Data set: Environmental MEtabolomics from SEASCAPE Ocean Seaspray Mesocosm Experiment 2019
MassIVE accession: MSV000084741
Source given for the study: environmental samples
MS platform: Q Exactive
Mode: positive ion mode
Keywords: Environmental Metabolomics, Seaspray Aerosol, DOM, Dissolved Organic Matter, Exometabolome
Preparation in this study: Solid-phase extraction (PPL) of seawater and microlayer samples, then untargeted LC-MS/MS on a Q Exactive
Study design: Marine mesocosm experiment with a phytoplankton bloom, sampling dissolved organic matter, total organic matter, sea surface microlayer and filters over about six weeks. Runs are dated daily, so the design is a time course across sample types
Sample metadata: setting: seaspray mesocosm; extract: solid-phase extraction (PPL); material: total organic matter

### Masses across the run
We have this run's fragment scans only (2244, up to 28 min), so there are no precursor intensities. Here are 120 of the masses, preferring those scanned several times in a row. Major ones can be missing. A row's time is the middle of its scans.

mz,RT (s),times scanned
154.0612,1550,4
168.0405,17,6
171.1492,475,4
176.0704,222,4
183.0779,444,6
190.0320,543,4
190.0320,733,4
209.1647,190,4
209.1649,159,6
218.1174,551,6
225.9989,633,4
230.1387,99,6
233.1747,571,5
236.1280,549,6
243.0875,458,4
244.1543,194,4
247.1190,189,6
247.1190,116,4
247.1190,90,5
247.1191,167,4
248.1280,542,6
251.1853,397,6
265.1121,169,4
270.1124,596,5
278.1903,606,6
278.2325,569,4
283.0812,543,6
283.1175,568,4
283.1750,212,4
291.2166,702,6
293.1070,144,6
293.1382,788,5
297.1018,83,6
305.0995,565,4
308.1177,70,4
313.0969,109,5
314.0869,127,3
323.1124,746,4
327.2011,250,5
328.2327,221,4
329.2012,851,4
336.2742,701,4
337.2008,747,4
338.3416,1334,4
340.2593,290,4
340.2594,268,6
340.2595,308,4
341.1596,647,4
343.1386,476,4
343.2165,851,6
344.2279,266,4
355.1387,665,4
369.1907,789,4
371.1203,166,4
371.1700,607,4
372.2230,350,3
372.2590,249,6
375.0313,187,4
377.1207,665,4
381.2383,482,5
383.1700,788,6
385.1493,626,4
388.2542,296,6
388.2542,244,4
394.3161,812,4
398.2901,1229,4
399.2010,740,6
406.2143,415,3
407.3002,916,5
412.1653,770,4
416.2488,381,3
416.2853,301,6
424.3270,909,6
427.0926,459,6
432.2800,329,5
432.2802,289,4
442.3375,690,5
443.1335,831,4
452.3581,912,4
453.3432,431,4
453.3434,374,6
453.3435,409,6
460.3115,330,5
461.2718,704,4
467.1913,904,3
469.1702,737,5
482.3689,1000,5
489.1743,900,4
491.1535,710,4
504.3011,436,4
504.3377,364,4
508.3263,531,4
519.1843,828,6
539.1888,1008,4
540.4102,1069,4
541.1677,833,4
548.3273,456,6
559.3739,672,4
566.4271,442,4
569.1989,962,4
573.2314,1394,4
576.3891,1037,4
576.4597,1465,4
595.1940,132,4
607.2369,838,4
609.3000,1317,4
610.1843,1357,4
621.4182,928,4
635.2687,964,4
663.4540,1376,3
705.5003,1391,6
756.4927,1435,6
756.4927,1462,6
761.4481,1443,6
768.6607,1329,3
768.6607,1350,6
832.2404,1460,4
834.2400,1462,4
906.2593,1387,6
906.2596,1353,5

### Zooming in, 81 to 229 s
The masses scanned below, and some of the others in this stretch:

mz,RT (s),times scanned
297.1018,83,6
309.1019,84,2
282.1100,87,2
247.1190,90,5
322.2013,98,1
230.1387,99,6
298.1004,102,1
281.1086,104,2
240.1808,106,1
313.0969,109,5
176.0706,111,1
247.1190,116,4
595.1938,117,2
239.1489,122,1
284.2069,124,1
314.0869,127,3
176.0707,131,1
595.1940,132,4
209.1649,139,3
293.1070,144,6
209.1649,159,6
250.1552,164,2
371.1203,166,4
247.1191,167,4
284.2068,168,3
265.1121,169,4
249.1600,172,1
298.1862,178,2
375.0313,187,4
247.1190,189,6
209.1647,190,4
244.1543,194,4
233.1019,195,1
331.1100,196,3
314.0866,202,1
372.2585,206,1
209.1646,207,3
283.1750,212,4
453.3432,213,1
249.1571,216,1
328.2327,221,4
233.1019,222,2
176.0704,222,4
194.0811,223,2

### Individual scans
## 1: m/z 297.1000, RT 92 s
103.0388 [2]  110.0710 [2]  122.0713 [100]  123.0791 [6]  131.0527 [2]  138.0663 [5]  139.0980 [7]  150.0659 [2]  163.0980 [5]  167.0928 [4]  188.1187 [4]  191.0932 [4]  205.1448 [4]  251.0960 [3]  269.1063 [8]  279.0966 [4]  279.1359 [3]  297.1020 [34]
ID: C12H17N4O3S+; most likely C12H16N4O3S as [M+H]+. No structure assigned. Estimated probability 0.73.

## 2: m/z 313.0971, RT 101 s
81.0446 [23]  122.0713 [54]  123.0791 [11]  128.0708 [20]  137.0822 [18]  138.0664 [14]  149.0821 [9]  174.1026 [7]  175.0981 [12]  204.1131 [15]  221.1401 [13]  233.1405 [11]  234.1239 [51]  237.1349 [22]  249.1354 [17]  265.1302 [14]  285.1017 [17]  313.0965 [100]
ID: Neutral losses: CO to 285.1017, SO3 to 233.1405. By mass alone: 138.0664 C6H8N3O+, 137.0822 C6H9N4+, 128.0708 C6H10NO2+, 122.0713 C6H8N3+, 81.0446 C4H5N2+.

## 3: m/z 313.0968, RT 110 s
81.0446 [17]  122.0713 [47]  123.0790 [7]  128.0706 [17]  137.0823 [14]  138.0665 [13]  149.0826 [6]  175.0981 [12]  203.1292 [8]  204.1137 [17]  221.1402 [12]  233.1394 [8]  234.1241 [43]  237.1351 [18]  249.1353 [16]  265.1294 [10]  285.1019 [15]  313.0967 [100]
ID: Neutral losses: CO to 285.1019, SO3 to 233.1394. By mass alone: 138.0665 C6H8N3O+, 137.0823 C6H9N4+, 128.0706 C6H10NO2+, 122.0713 C6H8N3+, 81.0446 C4H5N2+. Ranked ion formulas (unconfirmed): C12H17N4O4S+, score 0.67. Top candidate: [M+H]+ of C12H16N4O4S.

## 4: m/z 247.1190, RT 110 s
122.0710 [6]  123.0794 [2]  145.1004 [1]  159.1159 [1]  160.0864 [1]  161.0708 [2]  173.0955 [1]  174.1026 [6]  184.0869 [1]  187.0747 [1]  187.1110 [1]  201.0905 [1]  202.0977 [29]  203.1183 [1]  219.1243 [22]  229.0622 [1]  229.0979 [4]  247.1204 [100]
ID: Neutral losses: CO to 219.1243, CH3NO to 202.0977. By mass alone: 174.1026 C10H12N3+, 160.0864 C9H10N3+, 122.0710 C6H8N3+. Ranked ion formulas (unconfirmed): C12H15N4O2+, score 0.79.

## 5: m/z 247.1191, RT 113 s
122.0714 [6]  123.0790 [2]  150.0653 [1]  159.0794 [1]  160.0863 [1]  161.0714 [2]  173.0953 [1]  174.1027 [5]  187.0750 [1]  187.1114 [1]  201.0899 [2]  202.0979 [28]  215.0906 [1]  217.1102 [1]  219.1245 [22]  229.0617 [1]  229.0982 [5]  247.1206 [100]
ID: Neutral losses: CO to 219.1245, CH3NO to 202.0979. By mass alone: 174.1027 C10H12N3+, 122.0714 C6H8N3+. Ranked ion formulas (unconfirmed): C12H15N4O2+, score 0.79.

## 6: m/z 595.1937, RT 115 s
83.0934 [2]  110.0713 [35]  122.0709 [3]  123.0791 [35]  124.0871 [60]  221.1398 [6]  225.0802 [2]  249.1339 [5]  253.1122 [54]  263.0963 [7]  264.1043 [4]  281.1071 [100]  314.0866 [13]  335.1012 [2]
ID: By mass alone: 124.0871 C6H10N3+, 110.0713 C5H8N3+. Commonly read as 110.0713 (histidine immonium), though other structures fit.

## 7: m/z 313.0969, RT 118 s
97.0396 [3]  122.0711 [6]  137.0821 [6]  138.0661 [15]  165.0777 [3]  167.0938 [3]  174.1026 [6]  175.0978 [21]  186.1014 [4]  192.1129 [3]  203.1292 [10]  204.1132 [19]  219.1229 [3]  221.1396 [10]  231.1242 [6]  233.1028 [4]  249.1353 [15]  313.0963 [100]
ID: By mass alone: 174.1026 C10H12N3+, 138.0661 C6H8N3O+, 137.0821 C6H9N4+, 122.0711 C6H8N3+, 97.0396 C4H5N2O+. Ranked ion formulas (unconfirmed): C12H17N4O4S+, score 0.61. Top candidate: [M+H]+ of C12H16N4O4S.

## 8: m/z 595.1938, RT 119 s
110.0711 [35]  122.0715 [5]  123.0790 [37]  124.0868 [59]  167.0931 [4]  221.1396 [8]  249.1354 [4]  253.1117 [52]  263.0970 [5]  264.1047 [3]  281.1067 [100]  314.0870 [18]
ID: By mass alone: 124.0868 C6H10N3+, 110.0711 C5H8N3+. Commonly read as 110.0711 (histidine immonium), though other structures fit.

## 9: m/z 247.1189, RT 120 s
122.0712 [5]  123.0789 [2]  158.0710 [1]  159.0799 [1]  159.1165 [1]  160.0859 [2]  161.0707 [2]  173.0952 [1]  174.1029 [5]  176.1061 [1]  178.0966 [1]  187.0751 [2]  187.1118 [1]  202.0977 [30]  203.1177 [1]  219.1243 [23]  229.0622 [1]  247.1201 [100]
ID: Neutral losses: CO to 219.1243, CH3NO to 202.0977. C12H15N4O2+; most likely C12H14N4O2 as [M+H]+. No structure assigned. Estimated probability 0.74.

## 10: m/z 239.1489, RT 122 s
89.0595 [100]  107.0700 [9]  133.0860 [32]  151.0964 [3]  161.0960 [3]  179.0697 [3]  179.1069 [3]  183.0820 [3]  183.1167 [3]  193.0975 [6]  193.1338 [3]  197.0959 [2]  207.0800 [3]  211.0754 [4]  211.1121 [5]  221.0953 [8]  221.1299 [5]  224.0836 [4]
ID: Tentatively pentaethylene glycol, OCCOCCOCCOCCOCCO or a related isomer (C10H22O6, [M+H]+). Estimated probability 0.58. Class: Organooxygen compounds.
Possible structures for C10H22O6 [M+H]+ (probability):
  pentaethylene glycol, OCCOCCOCCOCCOCCO 48%
  other 52%

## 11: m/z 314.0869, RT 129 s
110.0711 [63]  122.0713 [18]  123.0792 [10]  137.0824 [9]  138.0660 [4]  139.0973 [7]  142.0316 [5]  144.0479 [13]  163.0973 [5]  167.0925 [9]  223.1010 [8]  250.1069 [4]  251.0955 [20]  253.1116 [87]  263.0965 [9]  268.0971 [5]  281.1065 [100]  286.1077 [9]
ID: By mass alone: 167.0925 C7H11N4O+, 139.0973 C6H11N4+, 137.0824 C6H9N4+, 122.0713 C6H8N3+, 110.0711 C5H8N3+. Commonly read as 110.0711 (histidine immonium), though other structures fit.

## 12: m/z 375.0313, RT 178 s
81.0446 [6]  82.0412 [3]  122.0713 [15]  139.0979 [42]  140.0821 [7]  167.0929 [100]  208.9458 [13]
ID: By mass alone: 167.0929 C7H11N4O+, 140.0821 C6H10N3O+, 139.0979 C6H11N4+, 122.0713 C6H8N3+, 81.0446 C4H5N2+. Ranked ion formulas (unconfirmed): C9H13N4NaO9P+, score 0.50; C16H12ClN4O3S+, score 0.13.

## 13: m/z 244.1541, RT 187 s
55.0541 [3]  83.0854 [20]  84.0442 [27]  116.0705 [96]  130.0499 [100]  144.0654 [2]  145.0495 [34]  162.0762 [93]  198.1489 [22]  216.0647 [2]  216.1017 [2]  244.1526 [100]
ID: Neutral losses: CH2O2 to 198.1489. By mass alone: 162.0762 C6H12NO4+, 145.0495 C6H9O4+, 130.0499 C5H8NO3+, 116.0705 C5H10NO2+, 84.0442 C4H6NO+. Commonly read as 84.0442 (glutamate or glutamine fragment), though other structures fit.

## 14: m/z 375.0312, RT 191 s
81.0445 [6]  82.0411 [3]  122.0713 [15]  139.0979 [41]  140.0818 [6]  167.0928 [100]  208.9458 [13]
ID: By mass alone: 167.0928 C7H11N4O+, 140.0818 C6H10N3O+, 139.0979 C6H11N4+, 122.0713 C6H8N3+, 81.0445 C4H5N2+. Ranked ion formulas (unconfirmed): C9H13N4NaO9P+, score 0.54; C16H12ClN4O3S+, score 0.15. Top candidate: [M+Na]+ of C9H13N4O9P.

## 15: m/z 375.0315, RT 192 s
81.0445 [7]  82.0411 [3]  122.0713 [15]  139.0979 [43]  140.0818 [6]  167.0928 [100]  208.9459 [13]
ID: By mass alone: 167.0928 C7H11N4O+, 140.0818 C6H10N3O+, 139.0979 C6H11N4+, 122.0713 C6H8N3+, 81.0445 C4H5N2+. Ranked ion formulas (unconfirmed): C16H12ClN4O3S+, score 0.11.

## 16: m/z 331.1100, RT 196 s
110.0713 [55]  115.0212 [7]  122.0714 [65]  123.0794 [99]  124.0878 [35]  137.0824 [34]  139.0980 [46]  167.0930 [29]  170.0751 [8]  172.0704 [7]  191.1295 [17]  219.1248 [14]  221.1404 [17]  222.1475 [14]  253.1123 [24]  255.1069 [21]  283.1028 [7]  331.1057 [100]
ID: By mass alone: 122.0714 C6H8N3+, 110.0713 C5H8N3+. Commonly read as 110.0713 (histidine immonium), though other structures fit.

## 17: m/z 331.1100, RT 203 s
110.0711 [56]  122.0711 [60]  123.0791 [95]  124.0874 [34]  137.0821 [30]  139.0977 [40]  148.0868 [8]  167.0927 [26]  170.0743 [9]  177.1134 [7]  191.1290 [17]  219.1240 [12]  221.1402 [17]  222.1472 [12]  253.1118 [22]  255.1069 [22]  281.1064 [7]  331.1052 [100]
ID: By mass alone: 122.0711 C6H8N3+, 110.0711 C5H8N3+. Commonly read as 110.0711 (histidine immonium), though other structures fit.

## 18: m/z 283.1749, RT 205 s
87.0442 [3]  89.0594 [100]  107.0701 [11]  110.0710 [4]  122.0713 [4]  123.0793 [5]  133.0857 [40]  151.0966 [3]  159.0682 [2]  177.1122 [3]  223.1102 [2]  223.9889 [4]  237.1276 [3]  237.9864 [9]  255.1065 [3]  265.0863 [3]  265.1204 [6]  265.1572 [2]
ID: [M+H]+ of C12H26O7, probably Hexaethylene glycol, OCCOCCOCCOCCOCCOCCO. Estimated probability 0.73. Class: Organooxygen compounds.
Possible structures for C12H26O7 [M+H]+ (probability):
  Hexaethylene glycol, OCCOCCOCCOCCOCCOCCO 73%
  other 27%

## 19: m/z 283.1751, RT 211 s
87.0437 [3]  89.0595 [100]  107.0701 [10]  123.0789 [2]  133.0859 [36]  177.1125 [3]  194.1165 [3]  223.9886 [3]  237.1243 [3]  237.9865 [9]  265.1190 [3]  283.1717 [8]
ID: [M+H]+ of C12H26O7, probably Hexaethylene glycol, OCCOCCOCCOCCOCCOCCO. Estimated probability 0.74.
Possible structures for C12H26O7 [M+H]+ (probability):
  Hexaethylene glycol, OCCOCCOCCOCCOCCOCCO 74%
  other 26%

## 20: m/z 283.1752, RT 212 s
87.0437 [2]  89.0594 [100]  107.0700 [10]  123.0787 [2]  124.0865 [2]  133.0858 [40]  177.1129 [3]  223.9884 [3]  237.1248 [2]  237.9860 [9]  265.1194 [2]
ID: [M+H]+ of C12H26O7, probably Hexaethylene glycol, OCCOCCOCCOCCOCCOCCO. Estimated probability 0.73.
Possible structures for C12H26O7 [M+H]+ (probability):
  Hexaethylene glycol, OCCOCCOCCOCCOCCOCCO 73%
  other 27%

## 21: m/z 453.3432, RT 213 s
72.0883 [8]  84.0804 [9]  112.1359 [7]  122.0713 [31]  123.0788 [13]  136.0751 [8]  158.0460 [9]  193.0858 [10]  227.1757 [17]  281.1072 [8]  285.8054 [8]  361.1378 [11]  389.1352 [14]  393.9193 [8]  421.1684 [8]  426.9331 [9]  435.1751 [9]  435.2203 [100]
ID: By mass alone: 158.0460 C7H4N5+, 122.0713 C6H8N3+, 84.0804 C5H10N+.

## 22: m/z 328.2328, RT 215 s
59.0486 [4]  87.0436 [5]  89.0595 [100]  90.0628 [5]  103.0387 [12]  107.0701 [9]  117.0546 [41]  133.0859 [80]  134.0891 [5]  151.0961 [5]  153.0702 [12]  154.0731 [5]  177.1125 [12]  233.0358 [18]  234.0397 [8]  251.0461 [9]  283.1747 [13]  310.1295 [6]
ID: Neutral losses: C2H7N to 283.1747. C14H34NO7+; most likely C14H30O7 as [M+NH4]+. No structure assigned. Estimated probability 0.89. Class: Organooxygen compounds.
Possible structures for C14H30O7 [M+NH4]+ (probability):
  CCOCCOCCOCCOCCOCCOCCO 48%
  CCC(O)COCCOCCOCCOCCOCCO 3%
  other 49%

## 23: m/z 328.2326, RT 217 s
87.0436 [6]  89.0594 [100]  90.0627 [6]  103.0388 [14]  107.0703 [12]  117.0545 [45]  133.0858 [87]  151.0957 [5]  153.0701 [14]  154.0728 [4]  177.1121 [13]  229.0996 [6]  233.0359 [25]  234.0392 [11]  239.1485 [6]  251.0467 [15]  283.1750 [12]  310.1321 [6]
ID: Neutral losses: C2H7N to 283.1750. C14H34NO7+; most likely C14H30O7 as [M+NH4]+. No structure assigned. Estimated probability 0.89. Class: Organooxygen compounds.
Possible structures for C14H30O7 [M+NH4]+ (probability):
  CCOCCOCCOCCOCCOCCOCCO 48%
  CCC(O)COCCOCCOCCOCCOCCO 3%
  other 49%

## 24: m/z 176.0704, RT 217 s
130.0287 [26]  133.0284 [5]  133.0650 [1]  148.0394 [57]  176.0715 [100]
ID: Neutral losses: C2H4 to 148.0394, C2H6O to 130.0287. Tentatively 2-ethylisoindole-1,3-dione, CCN1C(=O)c2ccccc2C1=O (C10H9NO2, [M+H]+). Estimated probability 0.57.
Possible structures for C10H9NO2 [M+H]+ (probability):
  2-ethylisoindole-1,3-dione, CCN1C(=O)c2ccccc2C1=O 57%
  other 43%

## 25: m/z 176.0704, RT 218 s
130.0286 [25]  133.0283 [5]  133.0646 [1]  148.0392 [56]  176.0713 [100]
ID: Neutral losses: C2H4 to 148.0392, C2H6O to 130.0286. Tentatively 2-ethylisoindole-1,3-dione, CCN1C(=O)c2ccccc2C1=O (C10H9NO2, [M+H]+). Estimated probability 0.57.
Possible structures for C10H9NO2 [M+H]+ (probability):
  2-ethylisoindole-1,3-dione, CCN1C(=O)c2ccccc2C1=O 57%
  other 43%

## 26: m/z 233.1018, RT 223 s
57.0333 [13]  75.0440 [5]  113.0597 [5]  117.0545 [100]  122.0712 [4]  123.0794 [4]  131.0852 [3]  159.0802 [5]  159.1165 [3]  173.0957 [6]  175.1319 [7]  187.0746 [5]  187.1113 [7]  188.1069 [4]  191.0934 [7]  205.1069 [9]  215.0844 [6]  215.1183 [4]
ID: The ion is C10H17O6+. A better scan would help confirm this. Estimated probability 0.98.

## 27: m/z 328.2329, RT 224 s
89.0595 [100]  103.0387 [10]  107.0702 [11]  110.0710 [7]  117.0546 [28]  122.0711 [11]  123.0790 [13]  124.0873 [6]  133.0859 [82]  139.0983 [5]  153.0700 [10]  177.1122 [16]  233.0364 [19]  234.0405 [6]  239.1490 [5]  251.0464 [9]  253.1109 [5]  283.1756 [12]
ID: Neutral losses: C2H7N to 283.1756. C14H34NO7+; most likely C14H30O7 as [M+NH4]+. No structure assigned. Estimated probability 0.89.
Possible structures for C14H30O7 [M+NH4]+ (probability):
  CCOCCOCCOCCOCCOCCOCCO 48%
  CCC(O)COCCOCCOCCOCCOCCO 3%
  other 49%

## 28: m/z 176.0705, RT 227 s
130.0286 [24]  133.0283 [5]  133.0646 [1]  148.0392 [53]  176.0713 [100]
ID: Neutral losses: C2H4 to 148.0392, C2H6O to 130.0286. Tentatively 2-ethylisoindole-1,3-dione, CCN1C(=O)c2ccccc2C1=O (C10H9NO2, [M+H]+). Estimated probability 0.57.
Possible structures for C10H9NO2 [M+H]+ (probability):
  2-ethylisoindole-1,3-dione, CCN1C(=O)c2ccccc2C1=O 57%
  other 43%

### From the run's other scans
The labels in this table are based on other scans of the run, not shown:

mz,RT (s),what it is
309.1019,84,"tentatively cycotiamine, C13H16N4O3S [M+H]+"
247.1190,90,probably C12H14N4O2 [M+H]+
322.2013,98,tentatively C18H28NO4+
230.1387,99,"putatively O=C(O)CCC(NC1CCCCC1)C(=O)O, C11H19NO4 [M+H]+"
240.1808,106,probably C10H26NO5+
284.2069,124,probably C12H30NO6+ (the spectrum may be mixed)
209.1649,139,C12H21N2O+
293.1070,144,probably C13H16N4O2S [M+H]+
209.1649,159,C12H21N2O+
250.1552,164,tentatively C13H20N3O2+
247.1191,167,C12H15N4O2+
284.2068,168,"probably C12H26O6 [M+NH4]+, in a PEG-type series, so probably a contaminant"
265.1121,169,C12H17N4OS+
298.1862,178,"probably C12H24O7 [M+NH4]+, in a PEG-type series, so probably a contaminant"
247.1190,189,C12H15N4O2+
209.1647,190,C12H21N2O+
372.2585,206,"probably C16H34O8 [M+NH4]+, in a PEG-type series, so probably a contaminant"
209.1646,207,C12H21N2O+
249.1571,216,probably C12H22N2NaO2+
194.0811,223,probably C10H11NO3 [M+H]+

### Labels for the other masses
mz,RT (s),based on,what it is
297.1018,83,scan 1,probably C12H16N4O3S [M+H]+
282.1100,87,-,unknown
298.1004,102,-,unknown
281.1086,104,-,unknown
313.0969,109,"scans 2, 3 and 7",unknown
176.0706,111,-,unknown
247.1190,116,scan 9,probably C12H14N4O2 [M+H]+
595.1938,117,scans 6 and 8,unknown
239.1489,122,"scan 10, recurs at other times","tentatively pentaethylene glycol or an isomer, C10H22O6 [M+H]+, usually a lab contaminant (perhaps background, or a peak's tail)"
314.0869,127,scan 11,unknown
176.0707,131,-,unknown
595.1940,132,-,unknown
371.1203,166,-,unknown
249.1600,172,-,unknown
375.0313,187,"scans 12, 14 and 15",unknown
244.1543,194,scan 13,unknown
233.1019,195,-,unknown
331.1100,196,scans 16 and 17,unknown
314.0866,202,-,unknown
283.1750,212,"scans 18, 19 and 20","likely Hexaethylene glycol, C12H26O7 [M+H]+, usually a lab contaminant"
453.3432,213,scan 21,unknown
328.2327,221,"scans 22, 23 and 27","probably C14H30O7 [M+NH4]+, in a PEG-type series, so probably a contaminant"
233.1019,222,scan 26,probably C10H17O6+
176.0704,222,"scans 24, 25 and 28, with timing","tentatively 2-ethylisoindole-1,3-dione, C10H9NO2 [M+H]+, though it may just be [M+H-H2O]+ of the molecule that gives 194.0811 (C10H11NO3)"